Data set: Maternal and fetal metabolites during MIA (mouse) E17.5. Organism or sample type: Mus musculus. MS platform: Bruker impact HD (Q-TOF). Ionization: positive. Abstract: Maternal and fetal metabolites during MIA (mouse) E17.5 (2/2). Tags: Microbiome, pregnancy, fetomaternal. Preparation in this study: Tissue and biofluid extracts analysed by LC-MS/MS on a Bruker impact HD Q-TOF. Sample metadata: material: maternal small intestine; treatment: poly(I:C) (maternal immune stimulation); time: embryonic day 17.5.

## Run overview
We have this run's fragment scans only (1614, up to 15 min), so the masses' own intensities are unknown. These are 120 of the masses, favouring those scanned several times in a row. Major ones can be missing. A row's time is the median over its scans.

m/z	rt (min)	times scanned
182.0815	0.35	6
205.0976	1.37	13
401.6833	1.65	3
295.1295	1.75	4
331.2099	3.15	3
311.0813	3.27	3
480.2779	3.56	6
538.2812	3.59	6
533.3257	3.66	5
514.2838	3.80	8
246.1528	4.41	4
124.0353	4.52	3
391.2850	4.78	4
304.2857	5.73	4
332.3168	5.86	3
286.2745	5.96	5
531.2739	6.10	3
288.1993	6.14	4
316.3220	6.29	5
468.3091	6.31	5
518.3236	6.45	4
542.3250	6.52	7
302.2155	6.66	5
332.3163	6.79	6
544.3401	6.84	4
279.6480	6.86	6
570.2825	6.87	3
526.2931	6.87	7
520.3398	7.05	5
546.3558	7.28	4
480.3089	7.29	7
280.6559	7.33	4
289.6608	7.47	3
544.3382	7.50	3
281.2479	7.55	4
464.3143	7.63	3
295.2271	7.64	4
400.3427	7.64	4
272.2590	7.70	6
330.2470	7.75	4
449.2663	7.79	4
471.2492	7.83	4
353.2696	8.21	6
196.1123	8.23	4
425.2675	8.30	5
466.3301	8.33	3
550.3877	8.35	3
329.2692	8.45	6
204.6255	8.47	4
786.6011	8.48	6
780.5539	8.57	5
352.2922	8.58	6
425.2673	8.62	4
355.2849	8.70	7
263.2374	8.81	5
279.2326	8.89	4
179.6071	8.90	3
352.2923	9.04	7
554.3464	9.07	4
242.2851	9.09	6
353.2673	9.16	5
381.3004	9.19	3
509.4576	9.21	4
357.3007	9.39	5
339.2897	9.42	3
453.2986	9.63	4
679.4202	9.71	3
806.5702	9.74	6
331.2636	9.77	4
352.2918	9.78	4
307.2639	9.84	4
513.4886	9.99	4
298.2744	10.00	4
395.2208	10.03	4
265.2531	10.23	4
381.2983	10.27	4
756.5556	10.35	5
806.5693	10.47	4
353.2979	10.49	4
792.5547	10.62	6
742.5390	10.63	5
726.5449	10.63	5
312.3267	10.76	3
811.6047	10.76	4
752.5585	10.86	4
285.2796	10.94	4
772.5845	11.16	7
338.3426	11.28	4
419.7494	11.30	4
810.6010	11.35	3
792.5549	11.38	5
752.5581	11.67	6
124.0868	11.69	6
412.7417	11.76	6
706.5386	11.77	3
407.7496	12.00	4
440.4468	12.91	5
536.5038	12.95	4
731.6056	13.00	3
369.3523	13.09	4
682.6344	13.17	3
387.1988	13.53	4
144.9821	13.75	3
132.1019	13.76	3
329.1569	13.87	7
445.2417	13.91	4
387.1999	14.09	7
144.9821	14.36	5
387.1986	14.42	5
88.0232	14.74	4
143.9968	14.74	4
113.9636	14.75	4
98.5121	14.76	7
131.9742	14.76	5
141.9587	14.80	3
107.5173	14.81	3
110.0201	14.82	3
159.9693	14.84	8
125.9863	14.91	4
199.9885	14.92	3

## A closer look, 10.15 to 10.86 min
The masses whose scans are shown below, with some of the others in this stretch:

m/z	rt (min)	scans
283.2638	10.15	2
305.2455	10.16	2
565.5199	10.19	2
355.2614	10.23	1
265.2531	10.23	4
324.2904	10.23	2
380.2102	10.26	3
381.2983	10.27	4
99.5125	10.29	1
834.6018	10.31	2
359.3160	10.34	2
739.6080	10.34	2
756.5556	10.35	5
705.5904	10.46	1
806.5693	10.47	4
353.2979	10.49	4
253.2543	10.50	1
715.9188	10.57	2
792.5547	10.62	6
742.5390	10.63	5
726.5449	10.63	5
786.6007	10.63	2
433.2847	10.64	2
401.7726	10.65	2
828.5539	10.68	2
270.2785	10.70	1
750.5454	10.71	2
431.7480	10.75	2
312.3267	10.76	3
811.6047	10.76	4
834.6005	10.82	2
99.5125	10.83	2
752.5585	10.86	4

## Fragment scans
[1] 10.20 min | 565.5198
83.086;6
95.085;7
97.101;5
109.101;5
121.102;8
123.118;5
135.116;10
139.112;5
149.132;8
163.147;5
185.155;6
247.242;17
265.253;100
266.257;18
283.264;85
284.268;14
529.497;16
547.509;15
The ion is C36H69O4+.
Fragment ions:
  m/z 83.086 C6H11+
  m/z 95.085 C7H11+
  m/z 97.101 C7H13+
  m/z 109.101 C8H13+
  m/z 121.102 C9H13+
  m/z 135.116 C10H15+
  m/z 139.112 C9H15O+
  m/z 149.132 C11H17+
  m/z 163.147 C12H19+
  m/z 185.155 C11H21O2+
  m/z 247.242 C18H31+
  m/z 265.253 C18H33O+
  m/z 283.264 C18H35O2+
  m/z 529.497 C36H65O2+
  m/z 547.509 C36H67O3+

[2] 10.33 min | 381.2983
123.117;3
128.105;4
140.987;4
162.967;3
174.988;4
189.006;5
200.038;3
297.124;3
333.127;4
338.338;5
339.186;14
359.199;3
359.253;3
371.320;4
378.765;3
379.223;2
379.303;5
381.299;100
The ion is C21H42NaO4+. Another ion of the same compound would help confirm this.

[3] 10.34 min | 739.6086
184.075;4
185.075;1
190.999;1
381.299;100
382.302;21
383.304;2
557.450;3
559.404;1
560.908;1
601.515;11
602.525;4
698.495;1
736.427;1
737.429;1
Best ion formula, uncertain: C42H84NaO8+. Another ion of the same compound would help confirm this.

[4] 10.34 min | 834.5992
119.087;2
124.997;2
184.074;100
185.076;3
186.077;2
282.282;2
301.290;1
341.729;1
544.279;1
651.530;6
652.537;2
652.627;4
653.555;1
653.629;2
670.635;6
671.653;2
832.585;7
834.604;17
Fragments are those of a phosphatidylcholine. Mass fits PC 40:6, C48H84NO8P, as [M+H]+. Only the total of carbons and double bonds is known.
Fragment ions:
  m/z 184.074 C5H15NO4P+
  m/z 651.530 C36H76O7P+
  m/z 834.604 C48H85NO8P+ precursor

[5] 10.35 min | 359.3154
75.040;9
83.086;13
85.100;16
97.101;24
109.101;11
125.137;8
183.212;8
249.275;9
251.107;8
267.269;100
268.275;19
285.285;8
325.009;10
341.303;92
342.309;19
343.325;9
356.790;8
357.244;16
Tentatively the lipid MG 18:0 (C21H42O4, [M+H]+).

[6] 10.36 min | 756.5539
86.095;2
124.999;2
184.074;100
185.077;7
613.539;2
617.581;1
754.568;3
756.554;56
Lipid: PC 34:3 (C42H78NO8P, [M+H]+). Sum composition; the individual chains are not resolved.
Fragment ions:
  m/z 184.074 C5H15NO4P+
  m/z 756.554 C42H79NO8P+ precursor

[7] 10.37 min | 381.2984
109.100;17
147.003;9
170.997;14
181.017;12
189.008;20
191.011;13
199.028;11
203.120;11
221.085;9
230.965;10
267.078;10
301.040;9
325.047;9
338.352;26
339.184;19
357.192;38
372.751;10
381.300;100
Appears at about the same time as scan 5, and together they fit one molecule, C21H42O4, as [M+H]+ there and [M+Na]+ here. So this ion is probably C21H42NaO4+.

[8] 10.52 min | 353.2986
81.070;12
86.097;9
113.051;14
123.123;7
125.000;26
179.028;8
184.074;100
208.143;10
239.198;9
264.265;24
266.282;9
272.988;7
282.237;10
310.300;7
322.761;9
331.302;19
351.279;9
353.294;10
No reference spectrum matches. No formula scored well. Small ions: 81.070 C6H9+.

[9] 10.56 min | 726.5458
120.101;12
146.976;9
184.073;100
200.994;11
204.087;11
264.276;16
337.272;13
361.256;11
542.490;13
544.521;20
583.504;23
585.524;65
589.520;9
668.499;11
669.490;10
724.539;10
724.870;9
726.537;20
Best ion formula, uncertain: C41H77NO7P+. This scan alone may not settle the call.
Fragment ions:
  m/z 120.101 C5H14NO2+
  m/z 184.073 C5H15NO4P+
  m/z 200.994 C7H6O5P+
  m/z 585.524 C39H69O3+
  m/z 589.520 C38H69O4+
  m/z 726.537 C41H77NO7P+ precursor

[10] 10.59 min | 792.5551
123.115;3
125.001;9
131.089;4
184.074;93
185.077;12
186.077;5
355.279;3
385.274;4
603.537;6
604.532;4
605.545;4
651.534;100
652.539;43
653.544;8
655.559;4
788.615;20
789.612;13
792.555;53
The ion is C45H79NO8P+.

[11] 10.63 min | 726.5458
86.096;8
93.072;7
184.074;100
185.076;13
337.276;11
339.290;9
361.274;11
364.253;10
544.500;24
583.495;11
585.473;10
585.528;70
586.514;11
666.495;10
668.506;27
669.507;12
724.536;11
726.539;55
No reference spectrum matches. No formula scored well. Precursor loses C2H8NO4P to 585.528. Small ions: 86.096 C5H12N+.

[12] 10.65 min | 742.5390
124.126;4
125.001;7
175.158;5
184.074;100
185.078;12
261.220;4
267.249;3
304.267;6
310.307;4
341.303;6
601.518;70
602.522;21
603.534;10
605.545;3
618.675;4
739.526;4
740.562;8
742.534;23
The ion is C41H77NO8P+. This scan alone may not settle the call.

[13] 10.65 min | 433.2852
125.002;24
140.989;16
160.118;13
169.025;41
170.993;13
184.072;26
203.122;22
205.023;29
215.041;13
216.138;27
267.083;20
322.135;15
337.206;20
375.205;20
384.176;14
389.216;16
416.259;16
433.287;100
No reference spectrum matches. No formula scored well. Precursor loses NH3 to 416.259. Small ions: 169.025 C6H5N2O4+.

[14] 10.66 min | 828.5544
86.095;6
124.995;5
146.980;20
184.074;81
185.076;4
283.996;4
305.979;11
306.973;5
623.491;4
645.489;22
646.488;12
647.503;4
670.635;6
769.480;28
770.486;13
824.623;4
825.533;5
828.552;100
Best ion formula, uncertain: C46H80NNaO8P+. Class: Glycerophospholipids.
Fragment ions:
  m/z 645.489 C43H65O4+
  m/z 769.480 C43H71NaO8P+
  m/z 828.552 C46H80NNaO8P+ precursor

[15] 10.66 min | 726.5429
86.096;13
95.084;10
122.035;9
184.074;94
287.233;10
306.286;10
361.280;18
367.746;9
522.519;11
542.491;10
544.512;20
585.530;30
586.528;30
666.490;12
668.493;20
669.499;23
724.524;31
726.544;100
Best ion formula, uncertain: C41H77NO7P+. This scan alone may not settle the call.

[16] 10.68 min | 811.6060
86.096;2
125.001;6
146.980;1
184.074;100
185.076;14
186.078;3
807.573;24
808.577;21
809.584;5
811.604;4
[M+H]+ of PC 38:4, C46H84NO8P. The selected precursor is its M+1 isotope peak.

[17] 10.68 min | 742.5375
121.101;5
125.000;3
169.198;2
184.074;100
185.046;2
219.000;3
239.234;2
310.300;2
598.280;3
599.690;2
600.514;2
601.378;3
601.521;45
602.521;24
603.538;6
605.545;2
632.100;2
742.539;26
The ion is C41H77NO8P+. Class: Glycerophospholipids.
Fragment ions:
  m/z 121.101 C9H13+
  m/z 184.074 C5H15NO4P+
  m/z 601.521 C39H69O4+
  m/z 742.539 C41H77NO8P+ precursor

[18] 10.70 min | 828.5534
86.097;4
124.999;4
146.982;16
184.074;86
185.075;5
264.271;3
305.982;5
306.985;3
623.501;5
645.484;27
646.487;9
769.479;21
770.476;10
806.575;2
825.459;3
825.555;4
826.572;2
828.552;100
Best ion formula, uncertain: C46H80NNaO8P+.
Fragment ions:
  m/z 86.097 C5H12N+
  m/z 146.982 C2H5NaO4P+
  m/z 769.479 C43H71NaO8P+
  m/z 770.476 C42H70NNaO8P+
  m/z 828.552 C46H80NNaO8P+ precursor

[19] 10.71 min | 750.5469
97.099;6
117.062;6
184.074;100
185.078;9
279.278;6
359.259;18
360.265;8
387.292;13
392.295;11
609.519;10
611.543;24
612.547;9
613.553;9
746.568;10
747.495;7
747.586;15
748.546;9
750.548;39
The ion is C43H77NO7P+. This scan alone may not settle the call.
Fragment ions:
  m/z 184.074 C5H15NO4P+
  m/z 359.259 C23H35O3+
  m/z 387.292 C28H37N+•
  m/z 392.295 C27H38NO+
  m/z 750.548 C43H77NO7P+ precursor

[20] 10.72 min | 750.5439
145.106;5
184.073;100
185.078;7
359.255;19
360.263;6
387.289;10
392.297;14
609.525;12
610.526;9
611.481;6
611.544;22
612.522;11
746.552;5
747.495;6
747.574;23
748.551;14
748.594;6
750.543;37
The ion is C43H77NO7P+.
Fragment ions:
  m/z 184.073 C5H15NO4P+
  m/z 387.289 C25H39O3+
  m/z 609.525 C41H69O3+
  m/z 611.481 C36H68O5P+
  m/z 750.543 C43H77NO7P+ precursor

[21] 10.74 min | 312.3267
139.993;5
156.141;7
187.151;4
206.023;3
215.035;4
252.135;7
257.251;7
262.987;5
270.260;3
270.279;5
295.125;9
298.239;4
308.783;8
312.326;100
Best ion formula, uncertain: C20H42NO+. This scan alone may not settle the call.

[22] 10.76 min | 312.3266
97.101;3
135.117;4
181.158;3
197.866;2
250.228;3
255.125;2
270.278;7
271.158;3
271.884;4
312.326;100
Best ion formula, uncertain: C20H42NO+. This scan alone may not settle the call.

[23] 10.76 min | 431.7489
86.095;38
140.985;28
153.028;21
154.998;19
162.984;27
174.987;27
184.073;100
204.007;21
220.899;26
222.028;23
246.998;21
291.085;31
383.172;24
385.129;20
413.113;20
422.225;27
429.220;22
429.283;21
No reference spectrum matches. No formula scored well.

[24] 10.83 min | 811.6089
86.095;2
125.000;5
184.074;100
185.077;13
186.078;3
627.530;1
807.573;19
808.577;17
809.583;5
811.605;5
Probably PC 38:4, C46H84NO8P, as [M+H]+. The selected precursor is its M+1 isotope peak.

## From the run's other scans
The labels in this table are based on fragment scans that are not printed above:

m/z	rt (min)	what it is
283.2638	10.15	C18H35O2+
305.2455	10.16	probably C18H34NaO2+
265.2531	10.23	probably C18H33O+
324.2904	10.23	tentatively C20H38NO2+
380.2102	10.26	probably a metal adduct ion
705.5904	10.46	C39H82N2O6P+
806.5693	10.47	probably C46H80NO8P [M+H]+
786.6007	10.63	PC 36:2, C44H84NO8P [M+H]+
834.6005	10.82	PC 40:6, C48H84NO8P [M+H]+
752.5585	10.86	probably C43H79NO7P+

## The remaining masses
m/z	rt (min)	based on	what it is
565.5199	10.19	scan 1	C36H69O4+
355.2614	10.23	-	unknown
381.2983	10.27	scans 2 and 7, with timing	probably [M+Na]+ of the molecule that gives 359.3160 (tentatively MG 18:0)
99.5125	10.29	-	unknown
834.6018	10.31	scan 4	PC 40:6, C48H84NO8P [M+H]+
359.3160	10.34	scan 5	tentatively MG 18:0, C21H42O4 [M+H]+
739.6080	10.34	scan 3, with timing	probably [2M+Na]+ of the molecule that gives 359.3160 (tentatively MG 18:0)
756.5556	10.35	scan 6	PC 34:3, C42H78NO8P [M+H]+
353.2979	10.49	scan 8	unknown
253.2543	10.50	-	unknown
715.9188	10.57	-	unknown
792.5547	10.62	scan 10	probably C45H79NO8P+
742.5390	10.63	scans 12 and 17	probably C41H77NO8P+
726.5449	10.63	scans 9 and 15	tentatively C41H77NO7P+
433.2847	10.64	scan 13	unknown
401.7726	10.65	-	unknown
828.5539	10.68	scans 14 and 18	tentatively C46H80NNaO8P+
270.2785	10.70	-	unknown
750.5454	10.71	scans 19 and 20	probably C43H77NO7P+
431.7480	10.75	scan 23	unknown
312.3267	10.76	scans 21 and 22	tentatively C20H42NO+
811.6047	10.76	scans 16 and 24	perhaps an isotope peak of C46H85NO8P+
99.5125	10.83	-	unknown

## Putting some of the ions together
- At 10.34 min, 3 masses probably come from one molecule, tentatively MG 18:0 (C21H42O4): 359.3160 [M+H]+, 381.2983 [M+Na]+ and 739.6080 [2M+Na]+.